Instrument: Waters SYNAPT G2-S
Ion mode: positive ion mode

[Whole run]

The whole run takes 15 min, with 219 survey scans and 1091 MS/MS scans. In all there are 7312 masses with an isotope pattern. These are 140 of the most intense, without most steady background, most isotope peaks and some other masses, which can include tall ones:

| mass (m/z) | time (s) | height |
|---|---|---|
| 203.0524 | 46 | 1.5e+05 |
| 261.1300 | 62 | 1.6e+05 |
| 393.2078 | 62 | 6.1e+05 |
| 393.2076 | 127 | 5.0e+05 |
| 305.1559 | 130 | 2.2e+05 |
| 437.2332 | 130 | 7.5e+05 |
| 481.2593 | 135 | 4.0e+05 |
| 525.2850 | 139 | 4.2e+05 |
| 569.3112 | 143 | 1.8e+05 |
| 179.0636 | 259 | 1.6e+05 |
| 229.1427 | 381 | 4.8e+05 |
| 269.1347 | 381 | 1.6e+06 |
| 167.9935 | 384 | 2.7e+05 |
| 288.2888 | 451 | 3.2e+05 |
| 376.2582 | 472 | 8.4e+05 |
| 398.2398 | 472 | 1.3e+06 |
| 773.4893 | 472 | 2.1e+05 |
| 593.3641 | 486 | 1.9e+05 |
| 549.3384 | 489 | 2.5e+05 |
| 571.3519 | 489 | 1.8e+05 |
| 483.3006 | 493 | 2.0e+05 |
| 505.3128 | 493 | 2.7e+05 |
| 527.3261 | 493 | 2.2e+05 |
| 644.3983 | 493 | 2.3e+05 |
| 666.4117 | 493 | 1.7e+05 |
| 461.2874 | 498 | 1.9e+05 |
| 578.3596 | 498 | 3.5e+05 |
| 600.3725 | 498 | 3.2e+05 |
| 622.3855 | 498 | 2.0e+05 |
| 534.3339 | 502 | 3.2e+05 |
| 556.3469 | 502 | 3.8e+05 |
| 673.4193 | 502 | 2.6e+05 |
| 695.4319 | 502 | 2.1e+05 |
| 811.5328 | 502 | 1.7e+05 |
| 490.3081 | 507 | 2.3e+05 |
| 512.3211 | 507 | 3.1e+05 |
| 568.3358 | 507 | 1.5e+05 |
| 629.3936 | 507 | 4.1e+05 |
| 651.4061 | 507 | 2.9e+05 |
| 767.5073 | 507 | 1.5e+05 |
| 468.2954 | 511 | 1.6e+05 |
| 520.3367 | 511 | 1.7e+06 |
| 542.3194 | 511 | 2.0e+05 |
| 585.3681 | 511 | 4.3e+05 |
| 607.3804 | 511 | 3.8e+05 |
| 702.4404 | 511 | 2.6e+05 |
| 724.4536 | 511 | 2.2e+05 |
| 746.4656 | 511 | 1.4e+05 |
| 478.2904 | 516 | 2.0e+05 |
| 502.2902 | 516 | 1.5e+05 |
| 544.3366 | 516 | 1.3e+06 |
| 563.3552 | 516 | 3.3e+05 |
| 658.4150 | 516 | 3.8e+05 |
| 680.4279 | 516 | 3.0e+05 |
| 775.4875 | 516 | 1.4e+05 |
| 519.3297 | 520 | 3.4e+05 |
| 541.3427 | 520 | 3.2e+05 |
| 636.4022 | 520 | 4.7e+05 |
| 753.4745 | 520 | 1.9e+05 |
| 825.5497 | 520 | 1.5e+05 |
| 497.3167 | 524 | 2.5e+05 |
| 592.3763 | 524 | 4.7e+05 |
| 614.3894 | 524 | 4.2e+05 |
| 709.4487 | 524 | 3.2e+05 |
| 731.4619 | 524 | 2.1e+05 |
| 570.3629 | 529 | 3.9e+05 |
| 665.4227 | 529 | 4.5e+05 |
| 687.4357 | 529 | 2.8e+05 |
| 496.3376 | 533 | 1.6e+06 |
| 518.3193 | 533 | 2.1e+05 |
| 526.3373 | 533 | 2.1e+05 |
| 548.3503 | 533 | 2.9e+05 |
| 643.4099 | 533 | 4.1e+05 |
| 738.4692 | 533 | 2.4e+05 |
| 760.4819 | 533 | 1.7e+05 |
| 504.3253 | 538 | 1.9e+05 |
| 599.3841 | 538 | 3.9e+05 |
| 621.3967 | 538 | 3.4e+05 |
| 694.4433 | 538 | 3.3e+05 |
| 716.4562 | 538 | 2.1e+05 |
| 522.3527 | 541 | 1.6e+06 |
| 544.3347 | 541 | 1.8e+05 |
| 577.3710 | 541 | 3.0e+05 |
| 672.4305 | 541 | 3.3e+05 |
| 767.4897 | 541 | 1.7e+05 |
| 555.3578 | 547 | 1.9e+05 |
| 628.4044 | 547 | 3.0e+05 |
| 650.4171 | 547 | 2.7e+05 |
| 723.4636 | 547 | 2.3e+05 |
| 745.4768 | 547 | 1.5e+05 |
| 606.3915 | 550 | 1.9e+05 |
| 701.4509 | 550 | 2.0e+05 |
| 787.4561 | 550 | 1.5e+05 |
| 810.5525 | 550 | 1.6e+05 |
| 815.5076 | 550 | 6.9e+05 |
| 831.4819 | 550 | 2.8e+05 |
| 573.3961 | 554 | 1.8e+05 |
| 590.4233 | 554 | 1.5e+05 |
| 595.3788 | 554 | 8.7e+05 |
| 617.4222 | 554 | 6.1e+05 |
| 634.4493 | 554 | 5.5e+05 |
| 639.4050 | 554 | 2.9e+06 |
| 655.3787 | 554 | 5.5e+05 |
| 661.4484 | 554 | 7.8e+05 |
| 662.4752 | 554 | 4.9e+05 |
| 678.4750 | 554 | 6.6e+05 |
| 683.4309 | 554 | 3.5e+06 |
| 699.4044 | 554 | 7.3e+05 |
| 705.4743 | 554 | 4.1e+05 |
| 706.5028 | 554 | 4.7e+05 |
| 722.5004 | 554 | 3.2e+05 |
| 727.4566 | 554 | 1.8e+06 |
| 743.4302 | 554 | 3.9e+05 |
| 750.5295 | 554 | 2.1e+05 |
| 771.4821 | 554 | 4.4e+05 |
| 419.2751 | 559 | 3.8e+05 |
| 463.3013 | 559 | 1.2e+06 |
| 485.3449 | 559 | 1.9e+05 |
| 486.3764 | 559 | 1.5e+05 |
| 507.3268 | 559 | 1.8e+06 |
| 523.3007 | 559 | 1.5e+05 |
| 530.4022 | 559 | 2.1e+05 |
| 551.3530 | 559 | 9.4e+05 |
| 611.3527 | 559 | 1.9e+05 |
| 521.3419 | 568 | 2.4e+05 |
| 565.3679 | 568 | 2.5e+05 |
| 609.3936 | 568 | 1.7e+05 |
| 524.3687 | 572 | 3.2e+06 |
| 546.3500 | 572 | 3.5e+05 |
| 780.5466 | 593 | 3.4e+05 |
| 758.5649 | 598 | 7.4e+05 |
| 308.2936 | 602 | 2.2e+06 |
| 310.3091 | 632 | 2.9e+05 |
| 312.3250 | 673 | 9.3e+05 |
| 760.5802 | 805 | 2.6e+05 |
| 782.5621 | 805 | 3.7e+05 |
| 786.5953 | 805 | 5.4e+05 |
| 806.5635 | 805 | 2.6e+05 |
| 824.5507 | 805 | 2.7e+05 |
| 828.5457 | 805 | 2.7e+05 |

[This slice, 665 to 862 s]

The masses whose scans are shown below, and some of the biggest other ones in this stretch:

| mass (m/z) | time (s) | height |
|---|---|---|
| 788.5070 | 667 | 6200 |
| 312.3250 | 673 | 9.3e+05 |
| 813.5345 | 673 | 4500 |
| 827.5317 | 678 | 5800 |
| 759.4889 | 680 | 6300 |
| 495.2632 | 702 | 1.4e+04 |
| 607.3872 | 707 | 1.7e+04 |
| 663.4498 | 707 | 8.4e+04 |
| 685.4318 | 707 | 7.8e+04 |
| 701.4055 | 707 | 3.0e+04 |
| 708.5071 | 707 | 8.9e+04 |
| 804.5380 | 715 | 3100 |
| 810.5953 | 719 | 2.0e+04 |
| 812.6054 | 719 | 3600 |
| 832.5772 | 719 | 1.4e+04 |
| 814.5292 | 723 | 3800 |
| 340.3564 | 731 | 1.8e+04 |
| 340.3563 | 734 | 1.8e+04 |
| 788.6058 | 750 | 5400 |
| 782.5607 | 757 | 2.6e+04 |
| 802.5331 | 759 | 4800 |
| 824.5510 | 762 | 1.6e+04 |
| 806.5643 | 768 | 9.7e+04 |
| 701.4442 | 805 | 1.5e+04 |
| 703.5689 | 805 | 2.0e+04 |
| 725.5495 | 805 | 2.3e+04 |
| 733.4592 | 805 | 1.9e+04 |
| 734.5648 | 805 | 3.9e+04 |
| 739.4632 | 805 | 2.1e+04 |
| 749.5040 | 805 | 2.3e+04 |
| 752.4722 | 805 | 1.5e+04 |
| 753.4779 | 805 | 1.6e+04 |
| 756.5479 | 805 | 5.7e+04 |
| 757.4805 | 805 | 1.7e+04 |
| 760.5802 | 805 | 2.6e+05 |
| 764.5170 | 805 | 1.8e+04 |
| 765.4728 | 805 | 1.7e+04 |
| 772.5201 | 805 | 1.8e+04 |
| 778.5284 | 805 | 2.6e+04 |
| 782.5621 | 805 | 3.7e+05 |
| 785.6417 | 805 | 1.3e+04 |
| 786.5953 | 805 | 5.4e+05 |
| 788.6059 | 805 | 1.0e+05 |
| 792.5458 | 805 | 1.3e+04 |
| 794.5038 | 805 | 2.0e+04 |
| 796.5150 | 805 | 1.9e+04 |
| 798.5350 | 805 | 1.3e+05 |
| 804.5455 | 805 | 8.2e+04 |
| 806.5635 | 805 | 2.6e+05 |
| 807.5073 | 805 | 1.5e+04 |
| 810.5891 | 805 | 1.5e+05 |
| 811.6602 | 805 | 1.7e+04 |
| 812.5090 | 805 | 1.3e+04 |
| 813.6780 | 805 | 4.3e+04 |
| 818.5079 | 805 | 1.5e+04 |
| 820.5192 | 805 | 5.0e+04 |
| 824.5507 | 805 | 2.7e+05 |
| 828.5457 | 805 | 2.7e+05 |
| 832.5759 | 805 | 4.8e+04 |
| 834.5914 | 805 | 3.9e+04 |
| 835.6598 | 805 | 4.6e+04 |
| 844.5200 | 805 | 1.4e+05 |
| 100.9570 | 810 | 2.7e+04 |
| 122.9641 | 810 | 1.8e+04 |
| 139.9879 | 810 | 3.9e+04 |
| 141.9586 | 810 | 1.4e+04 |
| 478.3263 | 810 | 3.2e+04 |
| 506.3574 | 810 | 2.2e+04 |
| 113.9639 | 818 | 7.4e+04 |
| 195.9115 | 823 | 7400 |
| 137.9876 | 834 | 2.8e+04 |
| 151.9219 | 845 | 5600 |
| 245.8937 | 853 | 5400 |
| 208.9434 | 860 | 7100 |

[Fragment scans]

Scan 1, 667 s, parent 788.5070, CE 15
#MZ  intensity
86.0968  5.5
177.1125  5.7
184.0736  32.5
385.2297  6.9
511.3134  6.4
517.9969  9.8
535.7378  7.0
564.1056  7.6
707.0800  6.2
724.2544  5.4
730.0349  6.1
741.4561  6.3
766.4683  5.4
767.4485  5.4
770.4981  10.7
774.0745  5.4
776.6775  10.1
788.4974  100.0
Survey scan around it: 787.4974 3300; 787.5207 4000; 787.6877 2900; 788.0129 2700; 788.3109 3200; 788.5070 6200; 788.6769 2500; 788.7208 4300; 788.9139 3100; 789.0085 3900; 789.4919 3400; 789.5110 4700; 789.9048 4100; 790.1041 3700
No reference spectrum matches. Formula: undetermined. Precursor loses H2O to 770.4981. The spectrum may be mixed.

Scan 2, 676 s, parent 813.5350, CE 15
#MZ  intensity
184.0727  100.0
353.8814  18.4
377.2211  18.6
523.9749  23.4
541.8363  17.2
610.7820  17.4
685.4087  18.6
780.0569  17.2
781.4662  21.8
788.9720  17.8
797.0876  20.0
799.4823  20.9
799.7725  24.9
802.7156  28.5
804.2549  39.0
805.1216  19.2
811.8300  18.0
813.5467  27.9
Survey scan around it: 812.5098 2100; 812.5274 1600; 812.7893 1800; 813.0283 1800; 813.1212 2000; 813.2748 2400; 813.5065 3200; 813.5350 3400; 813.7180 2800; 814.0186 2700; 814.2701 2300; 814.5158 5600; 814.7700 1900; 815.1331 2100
Tentatively the lipid PS 37:5 (C43H74NO10P, [M+NH4]+). The spectrum may be mixed.

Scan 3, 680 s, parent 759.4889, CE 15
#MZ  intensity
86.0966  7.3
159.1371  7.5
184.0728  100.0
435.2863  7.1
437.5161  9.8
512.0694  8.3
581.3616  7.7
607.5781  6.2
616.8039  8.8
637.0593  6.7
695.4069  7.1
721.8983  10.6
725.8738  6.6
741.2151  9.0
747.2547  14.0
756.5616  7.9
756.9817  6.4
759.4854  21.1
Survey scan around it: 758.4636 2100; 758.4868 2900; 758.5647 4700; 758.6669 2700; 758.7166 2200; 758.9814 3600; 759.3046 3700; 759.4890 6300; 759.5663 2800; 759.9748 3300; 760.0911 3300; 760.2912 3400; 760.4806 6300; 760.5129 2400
Tentatively the lipid PS 33:4 (C39H68NO10P, [M+NH4]+). (p = 0.63) The spectrum may be mixed.
Annotated peaks:
86.0966 = C5H12N+
184.0728 = C5H15NO4P+

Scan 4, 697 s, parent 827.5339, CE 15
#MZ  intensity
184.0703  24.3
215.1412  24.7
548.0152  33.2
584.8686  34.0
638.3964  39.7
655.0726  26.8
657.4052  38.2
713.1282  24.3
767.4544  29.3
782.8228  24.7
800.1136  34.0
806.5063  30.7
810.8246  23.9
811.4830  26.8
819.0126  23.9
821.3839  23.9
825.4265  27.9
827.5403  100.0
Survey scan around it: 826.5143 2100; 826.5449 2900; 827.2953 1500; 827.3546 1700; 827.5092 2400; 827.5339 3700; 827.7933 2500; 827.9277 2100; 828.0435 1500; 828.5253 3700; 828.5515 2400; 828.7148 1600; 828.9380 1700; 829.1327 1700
Ion formula probably C46H78NNaO8P+. What was isolated is the M+1 isotope of that ion. The spectrum may be mixed.

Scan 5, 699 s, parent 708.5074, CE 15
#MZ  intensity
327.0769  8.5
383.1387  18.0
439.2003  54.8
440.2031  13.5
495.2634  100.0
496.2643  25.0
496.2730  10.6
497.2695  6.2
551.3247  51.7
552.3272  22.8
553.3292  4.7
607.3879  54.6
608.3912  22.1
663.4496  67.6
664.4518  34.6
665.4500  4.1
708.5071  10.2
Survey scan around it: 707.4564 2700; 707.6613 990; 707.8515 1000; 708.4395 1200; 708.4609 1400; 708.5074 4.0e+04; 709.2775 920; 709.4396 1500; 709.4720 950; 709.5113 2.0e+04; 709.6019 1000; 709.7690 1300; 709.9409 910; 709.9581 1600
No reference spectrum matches. Ranked ion formulas (unconfirmed): C37H76NO7P2+ 0.35.

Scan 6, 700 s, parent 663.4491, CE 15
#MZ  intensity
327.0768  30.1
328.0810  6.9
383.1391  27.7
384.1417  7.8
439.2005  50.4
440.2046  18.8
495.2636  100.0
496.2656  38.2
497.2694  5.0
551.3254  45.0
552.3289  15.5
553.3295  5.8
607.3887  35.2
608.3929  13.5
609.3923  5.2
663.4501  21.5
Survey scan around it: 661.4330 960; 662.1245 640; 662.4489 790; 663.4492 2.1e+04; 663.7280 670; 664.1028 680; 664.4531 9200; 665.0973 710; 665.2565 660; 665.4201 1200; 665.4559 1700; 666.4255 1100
Ion formula C42H64O4P+; adduct and structure open. A better scan would help confirm this.

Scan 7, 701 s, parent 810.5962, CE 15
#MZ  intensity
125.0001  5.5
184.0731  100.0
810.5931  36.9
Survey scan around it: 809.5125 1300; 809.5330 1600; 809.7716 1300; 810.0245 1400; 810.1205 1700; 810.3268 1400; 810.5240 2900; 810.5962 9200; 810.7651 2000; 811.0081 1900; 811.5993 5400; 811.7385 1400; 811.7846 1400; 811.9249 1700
Likely formula C46H84NO8P ([M+H]+, ion C46H85NO8P+). (p = 0.88) Likely class: Glycerophospholipids. A better scan would help confirm this. The spectrum may be mixed.
Annotated peaks:
125.0001 = C2H6O4P+
184.0731 = C5H15NO4P+

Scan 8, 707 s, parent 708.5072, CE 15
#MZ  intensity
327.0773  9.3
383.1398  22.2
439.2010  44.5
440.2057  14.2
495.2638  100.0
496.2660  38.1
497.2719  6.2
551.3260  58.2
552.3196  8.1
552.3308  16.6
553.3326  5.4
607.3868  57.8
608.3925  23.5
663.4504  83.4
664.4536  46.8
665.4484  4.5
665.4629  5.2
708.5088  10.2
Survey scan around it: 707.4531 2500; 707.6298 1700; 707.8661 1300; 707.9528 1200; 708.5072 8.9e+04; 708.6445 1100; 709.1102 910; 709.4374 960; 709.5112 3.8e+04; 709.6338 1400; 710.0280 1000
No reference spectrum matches. Ranked ion formulas (unconfirmed): C40H70NO9+ 0.11.

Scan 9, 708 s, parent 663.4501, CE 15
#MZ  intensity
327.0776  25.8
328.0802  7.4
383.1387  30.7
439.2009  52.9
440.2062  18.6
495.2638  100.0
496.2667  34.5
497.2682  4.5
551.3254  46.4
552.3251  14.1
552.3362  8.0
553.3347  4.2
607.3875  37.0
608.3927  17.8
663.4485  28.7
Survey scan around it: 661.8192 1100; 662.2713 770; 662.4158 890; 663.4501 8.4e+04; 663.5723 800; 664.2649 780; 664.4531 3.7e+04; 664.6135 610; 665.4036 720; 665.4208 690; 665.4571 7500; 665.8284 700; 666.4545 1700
Ion formula C42H64O4P+; adduct and structure open. A better scan would help confirm this.

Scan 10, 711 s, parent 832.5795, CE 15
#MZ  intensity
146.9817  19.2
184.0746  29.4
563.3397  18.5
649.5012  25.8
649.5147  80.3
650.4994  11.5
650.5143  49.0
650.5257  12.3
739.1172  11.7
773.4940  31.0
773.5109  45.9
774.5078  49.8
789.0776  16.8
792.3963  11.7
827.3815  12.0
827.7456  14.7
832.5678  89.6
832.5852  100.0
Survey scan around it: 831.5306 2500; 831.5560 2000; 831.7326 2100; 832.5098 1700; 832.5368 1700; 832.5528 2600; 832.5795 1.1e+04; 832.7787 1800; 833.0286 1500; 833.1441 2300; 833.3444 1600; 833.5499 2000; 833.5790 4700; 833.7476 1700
Appears at about the same time as scan 7, and together they fit one molecule, C46H84NO8P, as [M+H]+ there and [M+Na]+ here. Tentatively the lipid PC 38:4 (C46H84NO8P, [M+Na]+). (p = 0.56) The spectrum may be mixed.
Annotated peaks:
146.9817 = C2H5NaO4P+
563.3397 = C29H51NNaO6P+•
773.5109 = C43H75NaO8P+ loss of C3H9N
774.5078 = C42H74NNaO8P+ loss of C4H10
832.5852 = precursor

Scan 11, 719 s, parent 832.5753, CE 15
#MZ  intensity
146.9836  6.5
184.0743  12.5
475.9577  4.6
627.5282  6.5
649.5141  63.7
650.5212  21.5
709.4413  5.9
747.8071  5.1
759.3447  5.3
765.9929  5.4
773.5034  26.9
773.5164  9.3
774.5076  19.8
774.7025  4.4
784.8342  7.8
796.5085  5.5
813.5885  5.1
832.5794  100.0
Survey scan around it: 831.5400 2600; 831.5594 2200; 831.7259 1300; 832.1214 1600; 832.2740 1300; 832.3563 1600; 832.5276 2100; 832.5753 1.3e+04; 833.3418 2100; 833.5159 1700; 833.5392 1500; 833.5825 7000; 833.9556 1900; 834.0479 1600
This mass peaks at the same time as that of scan 7, and the two masses fit one molecule, C46H84NO8P, as [M+H]+ there and [M+Na]+ here. The ion is then C46H84NNaO8P+.
Annotated peaks:
146.9836 = C4H4O4P+
773.5164 = C43H75NaO8P+ loss of C3H9N
774.5076 = C42H74NNaO8P+ loss of C4H10
832.5794 = precursor

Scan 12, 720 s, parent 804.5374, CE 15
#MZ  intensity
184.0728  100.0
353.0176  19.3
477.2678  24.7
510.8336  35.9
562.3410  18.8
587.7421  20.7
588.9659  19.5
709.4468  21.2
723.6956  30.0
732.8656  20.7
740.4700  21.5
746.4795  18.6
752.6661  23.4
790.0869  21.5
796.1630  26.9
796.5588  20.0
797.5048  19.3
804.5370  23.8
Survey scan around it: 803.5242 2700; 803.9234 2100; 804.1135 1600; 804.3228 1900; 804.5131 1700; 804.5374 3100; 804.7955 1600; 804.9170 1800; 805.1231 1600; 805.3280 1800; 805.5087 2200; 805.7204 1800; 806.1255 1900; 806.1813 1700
Ion formula probably C42H79NO11P+. The spectrum may be mixed.

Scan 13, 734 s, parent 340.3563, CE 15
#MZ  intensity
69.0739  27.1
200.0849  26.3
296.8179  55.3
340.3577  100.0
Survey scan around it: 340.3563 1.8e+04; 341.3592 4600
Ion formula C22H46NO+; adduct and structure open. A better scan would help confirm this. Some main peaks are unassigned, so the spectrum may be mixed.

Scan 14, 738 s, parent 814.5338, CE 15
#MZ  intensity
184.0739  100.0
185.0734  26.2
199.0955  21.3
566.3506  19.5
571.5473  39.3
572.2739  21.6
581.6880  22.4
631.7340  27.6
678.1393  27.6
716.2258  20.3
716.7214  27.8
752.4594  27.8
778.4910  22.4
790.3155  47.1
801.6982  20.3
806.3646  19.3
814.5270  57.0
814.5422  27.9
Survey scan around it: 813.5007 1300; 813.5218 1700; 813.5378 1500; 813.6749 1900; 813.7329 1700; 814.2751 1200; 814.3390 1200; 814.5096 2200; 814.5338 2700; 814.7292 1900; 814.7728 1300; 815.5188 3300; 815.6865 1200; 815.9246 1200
Ion formula probably C45H78NNaO8P+. Another ion of the same compound would help confirm this. The spectrum may be mixed.

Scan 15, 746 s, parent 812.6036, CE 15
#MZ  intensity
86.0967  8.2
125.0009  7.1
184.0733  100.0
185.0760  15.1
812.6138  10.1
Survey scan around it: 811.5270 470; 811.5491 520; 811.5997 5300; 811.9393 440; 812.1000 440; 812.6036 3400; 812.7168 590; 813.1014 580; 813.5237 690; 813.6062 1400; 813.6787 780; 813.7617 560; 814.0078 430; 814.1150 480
Likely the lipid PC 38:4 (C46H84NO8P, [M+H]+). What was isolated is the M+2 isotope of that ion. (p = 0.80) The spectrum may be mixed.

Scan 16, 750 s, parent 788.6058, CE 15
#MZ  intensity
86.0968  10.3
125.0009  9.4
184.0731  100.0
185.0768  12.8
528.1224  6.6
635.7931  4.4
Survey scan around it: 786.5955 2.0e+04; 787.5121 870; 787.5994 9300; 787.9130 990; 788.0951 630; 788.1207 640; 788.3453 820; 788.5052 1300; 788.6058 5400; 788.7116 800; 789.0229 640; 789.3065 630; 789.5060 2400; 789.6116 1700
Ion formula probably C44H85NO8P+. What was isolated is the M+2 isotope of that ion. (p = 0.83) The spectrum may be mixed.

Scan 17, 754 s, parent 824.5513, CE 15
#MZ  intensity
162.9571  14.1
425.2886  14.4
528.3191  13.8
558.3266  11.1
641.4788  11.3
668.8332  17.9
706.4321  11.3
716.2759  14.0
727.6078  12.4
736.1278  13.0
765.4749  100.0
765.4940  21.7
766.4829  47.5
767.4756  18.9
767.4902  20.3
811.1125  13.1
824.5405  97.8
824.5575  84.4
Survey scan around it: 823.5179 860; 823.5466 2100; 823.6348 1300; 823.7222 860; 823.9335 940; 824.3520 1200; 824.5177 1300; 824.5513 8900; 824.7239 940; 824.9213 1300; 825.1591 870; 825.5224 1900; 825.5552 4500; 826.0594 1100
Ion formula probably C44H84KNO8P+. Another ion of the same compound would help confirm this. The spectrum may be mixed.

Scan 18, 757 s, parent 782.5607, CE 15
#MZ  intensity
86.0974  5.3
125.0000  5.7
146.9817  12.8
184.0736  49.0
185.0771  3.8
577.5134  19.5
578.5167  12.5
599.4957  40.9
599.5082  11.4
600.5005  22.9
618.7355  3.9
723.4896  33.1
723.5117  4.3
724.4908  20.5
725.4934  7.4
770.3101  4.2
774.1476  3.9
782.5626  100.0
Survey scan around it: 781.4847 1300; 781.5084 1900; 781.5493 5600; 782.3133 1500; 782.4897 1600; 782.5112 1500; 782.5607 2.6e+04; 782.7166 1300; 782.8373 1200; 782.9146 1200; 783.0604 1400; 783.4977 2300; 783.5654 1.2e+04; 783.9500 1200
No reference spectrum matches. Formula: undetermined. Precursor loses C3H9N to 723.4896. The spectrum may be mixed.

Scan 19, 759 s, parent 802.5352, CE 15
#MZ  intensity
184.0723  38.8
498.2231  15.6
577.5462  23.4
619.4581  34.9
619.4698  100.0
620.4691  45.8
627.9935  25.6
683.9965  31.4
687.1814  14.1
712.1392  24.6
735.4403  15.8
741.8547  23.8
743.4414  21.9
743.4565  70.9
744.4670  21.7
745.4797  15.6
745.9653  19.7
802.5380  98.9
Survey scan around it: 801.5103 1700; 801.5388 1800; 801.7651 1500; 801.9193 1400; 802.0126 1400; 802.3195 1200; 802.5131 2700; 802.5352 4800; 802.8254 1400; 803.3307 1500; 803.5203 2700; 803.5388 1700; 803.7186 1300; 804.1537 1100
Ion formula probably C44H78NNaO8P+. The spectrum may be mixed.

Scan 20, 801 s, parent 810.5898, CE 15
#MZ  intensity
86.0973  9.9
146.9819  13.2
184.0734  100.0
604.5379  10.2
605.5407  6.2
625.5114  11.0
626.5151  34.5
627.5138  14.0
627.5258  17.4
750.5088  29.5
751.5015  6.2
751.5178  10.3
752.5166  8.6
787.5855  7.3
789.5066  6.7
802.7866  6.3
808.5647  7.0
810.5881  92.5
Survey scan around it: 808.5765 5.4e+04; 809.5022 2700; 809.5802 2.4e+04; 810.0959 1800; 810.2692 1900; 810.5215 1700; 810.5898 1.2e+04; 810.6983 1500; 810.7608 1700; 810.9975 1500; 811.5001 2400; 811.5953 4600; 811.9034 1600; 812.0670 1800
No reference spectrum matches. Formula: undetermined. The spectrum may be mixed.

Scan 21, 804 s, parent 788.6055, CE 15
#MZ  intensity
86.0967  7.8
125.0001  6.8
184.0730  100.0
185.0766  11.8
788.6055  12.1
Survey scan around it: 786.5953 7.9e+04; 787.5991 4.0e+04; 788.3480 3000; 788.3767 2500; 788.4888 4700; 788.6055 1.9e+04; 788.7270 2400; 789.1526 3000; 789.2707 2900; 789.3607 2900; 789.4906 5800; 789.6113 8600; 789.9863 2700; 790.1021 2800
Ion formula probably C44H85NO8P+. (p = 0.87) Likely class: Glycerophospholipids. What was isolated is the M+2 isotope of that ion. The spectrum may be mixed.

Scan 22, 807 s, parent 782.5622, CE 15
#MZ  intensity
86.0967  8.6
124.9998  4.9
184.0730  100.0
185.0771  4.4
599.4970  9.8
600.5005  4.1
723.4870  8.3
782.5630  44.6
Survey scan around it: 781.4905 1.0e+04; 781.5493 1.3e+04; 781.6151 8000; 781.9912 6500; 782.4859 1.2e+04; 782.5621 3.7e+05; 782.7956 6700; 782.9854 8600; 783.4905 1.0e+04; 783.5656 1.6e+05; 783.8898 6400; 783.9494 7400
Ion formula probably C42H82NNaO8P+. (p = 0.64).
Annotated peaks:
86.0967 = C5H12N+
782.5630 = precursor

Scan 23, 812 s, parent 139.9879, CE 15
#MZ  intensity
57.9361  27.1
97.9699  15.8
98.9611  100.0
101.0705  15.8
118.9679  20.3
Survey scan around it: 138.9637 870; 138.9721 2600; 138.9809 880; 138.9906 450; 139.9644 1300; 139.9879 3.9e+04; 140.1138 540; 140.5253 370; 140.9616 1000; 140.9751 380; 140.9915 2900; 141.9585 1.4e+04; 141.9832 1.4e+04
Likely inorganic or metal-containing ion. A better scan would help confirm this. (p = 0.78)

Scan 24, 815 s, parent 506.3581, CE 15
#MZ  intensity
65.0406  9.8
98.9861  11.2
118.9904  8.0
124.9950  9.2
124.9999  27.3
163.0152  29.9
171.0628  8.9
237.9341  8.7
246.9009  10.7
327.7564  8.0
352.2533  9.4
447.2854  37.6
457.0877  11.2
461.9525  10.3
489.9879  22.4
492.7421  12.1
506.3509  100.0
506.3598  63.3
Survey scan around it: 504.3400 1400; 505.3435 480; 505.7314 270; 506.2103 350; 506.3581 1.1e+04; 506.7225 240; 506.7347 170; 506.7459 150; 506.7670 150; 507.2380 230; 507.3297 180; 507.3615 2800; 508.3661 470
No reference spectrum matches. Ranked ion formulas (unconfirmed): C24H54NNaO6P+ 0.09. Precursor loses C3H9N to 447.2854.

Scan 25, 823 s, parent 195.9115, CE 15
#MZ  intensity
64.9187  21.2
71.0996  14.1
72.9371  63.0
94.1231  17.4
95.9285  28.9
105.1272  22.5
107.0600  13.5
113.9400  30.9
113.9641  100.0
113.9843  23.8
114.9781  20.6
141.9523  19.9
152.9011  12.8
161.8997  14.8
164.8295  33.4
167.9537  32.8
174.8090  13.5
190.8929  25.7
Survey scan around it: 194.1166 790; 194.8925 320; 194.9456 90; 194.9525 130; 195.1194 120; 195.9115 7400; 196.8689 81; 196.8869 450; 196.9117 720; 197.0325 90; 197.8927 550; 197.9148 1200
Likely inorganic or metal-containing ion. A better scan would help confirm this. (p = 0.78)

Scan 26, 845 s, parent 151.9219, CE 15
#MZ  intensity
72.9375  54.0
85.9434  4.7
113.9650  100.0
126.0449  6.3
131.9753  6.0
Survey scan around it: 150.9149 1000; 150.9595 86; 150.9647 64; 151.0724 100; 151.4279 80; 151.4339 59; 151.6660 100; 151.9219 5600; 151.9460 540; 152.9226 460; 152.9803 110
Likely inorganic or metal-containing ion. A better scan would help confirm this. (p = 0.77)

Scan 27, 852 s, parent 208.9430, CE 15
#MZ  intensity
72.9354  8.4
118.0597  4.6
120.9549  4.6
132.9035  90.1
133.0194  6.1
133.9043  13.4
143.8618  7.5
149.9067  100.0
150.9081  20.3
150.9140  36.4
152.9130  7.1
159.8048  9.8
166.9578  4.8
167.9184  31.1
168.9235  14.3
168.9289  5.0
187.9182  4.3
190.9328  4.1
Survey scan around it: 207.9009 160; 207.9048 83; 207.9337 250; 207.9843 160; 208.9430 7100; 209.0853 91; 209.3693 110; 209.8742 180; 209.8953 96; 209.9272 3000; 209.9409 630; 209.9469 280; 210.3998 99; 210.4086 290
Likely inorganic or metal-containing ion. (p = 0.80)

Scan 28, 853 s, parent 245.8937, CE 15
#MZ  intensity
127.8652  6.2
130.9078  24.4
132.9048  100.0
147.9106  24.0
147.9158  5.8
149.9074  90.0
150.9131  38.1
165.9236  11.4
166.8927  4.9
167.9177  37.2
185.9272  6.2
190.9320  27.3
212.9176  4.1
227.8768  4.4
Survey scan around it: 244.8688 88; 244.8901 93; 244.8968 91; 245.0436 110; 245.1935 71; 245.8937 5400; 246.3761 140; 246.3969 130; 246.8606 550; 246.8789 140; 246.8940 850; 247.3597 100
Likely inorganic or metal-containing ion. (p = 0.80)

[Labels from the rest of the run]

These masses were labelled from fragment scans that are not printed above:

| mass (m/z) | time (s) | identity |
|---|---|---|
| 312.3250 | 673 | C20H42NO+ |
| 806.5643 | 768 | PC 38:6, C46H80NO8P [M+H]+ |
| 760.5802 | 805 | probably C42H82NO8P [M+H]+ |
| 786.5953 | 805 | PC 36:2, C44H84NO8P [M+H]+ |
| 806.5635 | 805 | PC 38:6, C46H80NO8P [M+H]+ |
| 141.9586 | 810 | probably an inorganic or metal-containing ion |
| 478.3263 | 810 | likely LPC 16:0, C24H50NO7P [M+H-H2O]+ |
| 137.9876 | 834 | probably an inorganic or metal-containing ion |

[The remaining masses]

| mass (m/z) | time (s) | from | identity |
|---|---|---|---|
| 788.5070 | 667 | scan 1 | not assigned |
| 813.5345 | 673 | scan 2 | tentatively PS 37:5, C43H74NO10P [M+NH4]+ (the spectrum may be mixed) |
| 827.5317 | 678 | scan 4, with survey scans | probably an isotope peak of 826.5347 |
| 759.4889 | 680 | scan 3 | tentatively PS 33:4, C39H68NO10P [M+NH4]+ (the spectrum may be mixed) |
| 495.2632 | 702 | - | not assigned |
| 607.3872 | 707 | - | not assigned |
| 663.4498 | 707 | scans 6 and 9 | probably C42H64O4P+, which with 685.4318 and 701.4055 fits [M+H]+ of C42H63O4P |
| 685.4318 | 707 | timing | probably [M+Na]+ of the molecule that gives 663.4498 (C42H63O4P) |
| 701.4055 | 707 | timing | probably [M+K]+ of the molecule that gives 663.4498 (C42H63O4P) |
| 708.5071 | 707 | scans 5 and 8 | not assigned |
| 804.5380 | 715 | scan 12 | tentatively C42H79NO11P+ (the spectrum may be mixed) |
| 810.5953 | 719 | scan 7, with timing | probably [M+H]+ of the molecule that gives 832.5772 (tentatively PC 38:4) |
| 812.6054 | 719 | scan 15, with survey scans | probably an isotope peak of 810.5953 |
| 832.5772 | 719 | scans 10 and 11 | tentatively PC 38:4, C46H84NO8P [M+Na]+ (the spectrum may be mixed) |
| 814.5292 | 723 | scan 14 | tentatively C45H78NNaO8P+ (the spectrum may be mixed) |
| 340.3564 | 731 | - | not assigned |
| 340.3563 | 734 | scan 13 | probably C22H46NO+ (the spectrum may be mixed) |
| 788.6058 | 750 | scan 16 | perhaps an isotope peak of C44H85NO8P+ |
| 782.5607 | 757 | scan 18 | not assigned |
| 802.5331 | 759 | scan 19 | tentatively C44H78NNaO8P+ (the spectrum may be mixed) |
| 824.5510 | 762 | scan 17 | tentatively C44H84KNO8P+ (the spectrum may be mixed) |
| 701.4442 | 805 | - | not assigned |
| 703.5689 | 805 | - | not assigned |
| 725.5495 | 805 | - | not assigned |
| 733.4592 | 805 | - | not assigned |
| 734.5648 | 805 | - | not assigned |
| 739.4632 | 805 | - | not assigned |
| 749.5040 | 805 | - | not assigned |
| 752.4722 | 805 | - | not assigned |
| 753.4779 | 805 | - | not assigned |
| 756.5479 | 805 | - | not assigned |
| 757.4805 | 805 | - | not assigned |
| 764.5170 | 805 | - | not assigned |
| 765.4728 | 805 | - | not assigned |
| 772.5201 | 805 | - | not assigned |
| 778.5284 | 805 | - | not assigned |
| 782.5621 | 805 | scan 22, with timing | probably [M+Na]+ of the molecule that gives 760.5802 (C42H82NO8P) |
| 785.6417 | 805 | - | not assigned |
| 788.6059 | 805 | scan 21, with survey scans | probably an isotope peak of 786.5953 |
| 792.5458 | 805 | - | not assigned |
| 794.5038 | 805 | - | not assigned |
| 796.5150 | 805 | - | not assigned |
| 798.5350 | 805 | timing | probably [M+K]+ of the molecule that gives 760.5802 (C42H82NO8P) |
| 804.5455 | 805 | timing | probably [M+2Na-H]+ of the molecule that gives 760.5802 (C42H82NO8P) |
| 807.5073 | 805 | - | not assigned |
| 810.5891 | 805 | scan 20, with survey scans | probably an isotope peak of 808.5769 |
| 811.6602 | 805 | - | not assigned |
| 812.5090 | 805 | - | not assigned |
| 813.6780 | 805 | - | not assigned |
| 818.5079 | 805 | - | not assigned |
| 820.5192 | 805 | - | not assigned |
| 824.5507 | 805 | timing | probably [M+K]+ of the molecule that gives 786.5953 (PC 36:2) |
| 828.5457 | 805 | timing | probably [M+Na]+ of the molecule that gives 806.5635 (PC 38:6) |
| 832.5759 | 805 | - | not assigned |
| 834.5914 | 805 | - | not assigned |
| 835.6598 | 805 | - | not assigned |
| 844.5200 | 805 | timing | probably [M+K]+ of the molecule that gives 806.5635 (PC 38:6) |
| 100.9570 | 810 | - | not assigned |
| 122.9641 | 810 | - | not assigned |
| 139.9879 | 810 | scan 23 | probably an inorganic or metal-containing ion |
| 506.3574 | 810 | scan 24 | not assigned |
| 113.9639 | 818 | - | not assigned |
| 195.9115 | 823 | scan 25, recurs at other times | probably an inorganic or metal-containing ion (perhaps background, or a peak's tail) |
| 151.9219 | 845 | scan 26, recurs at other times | probably an inorganic or metal-containing ion (perhaps background, or a peak's tail) |
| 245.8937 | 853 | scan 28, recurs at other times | probably an inorganic or metal-containing ion (perhaps background, or a peak's tail) |
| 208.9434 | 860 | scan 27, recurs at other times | probably an inorganic or metal-containing ion (perhaps background, or a peak's tail) |

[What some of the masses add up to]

- At 707 s, 3 masses probably come from one molecule, C42H63O4P: 663.4498 [M+H]+, 685.4318 [M+Na]+ and 701.4055 [M+K]+.
- At 719 s, 2 masses probably come from one molecule, tentatively PC 38:4 (C46H84NO8P): 832.5772 [M+Na]+ and 810.5953 [M+H]+.
- At 805 s, 2 masses probably come from one molecule, PC 36:2 (C44H84NO8P): 786.5953 [M+H]+ and 824.5507 [M+K]+.
- At 805 s, 3 masses probably come from one molecule, PC 38:6 (C46H80NO8P): 806.5635 [M+H]+, 828.5457 [M+Na]+ and 844.5200 [M+K]+.
- At 805 s, 4 masses probably come from one molecule, C42H82NO8P: 760.5802 [M+H]+, 782.5621 [M+Na]+, 798.5350 [M+K]+ and 804.5455 [M+2Na-H]+.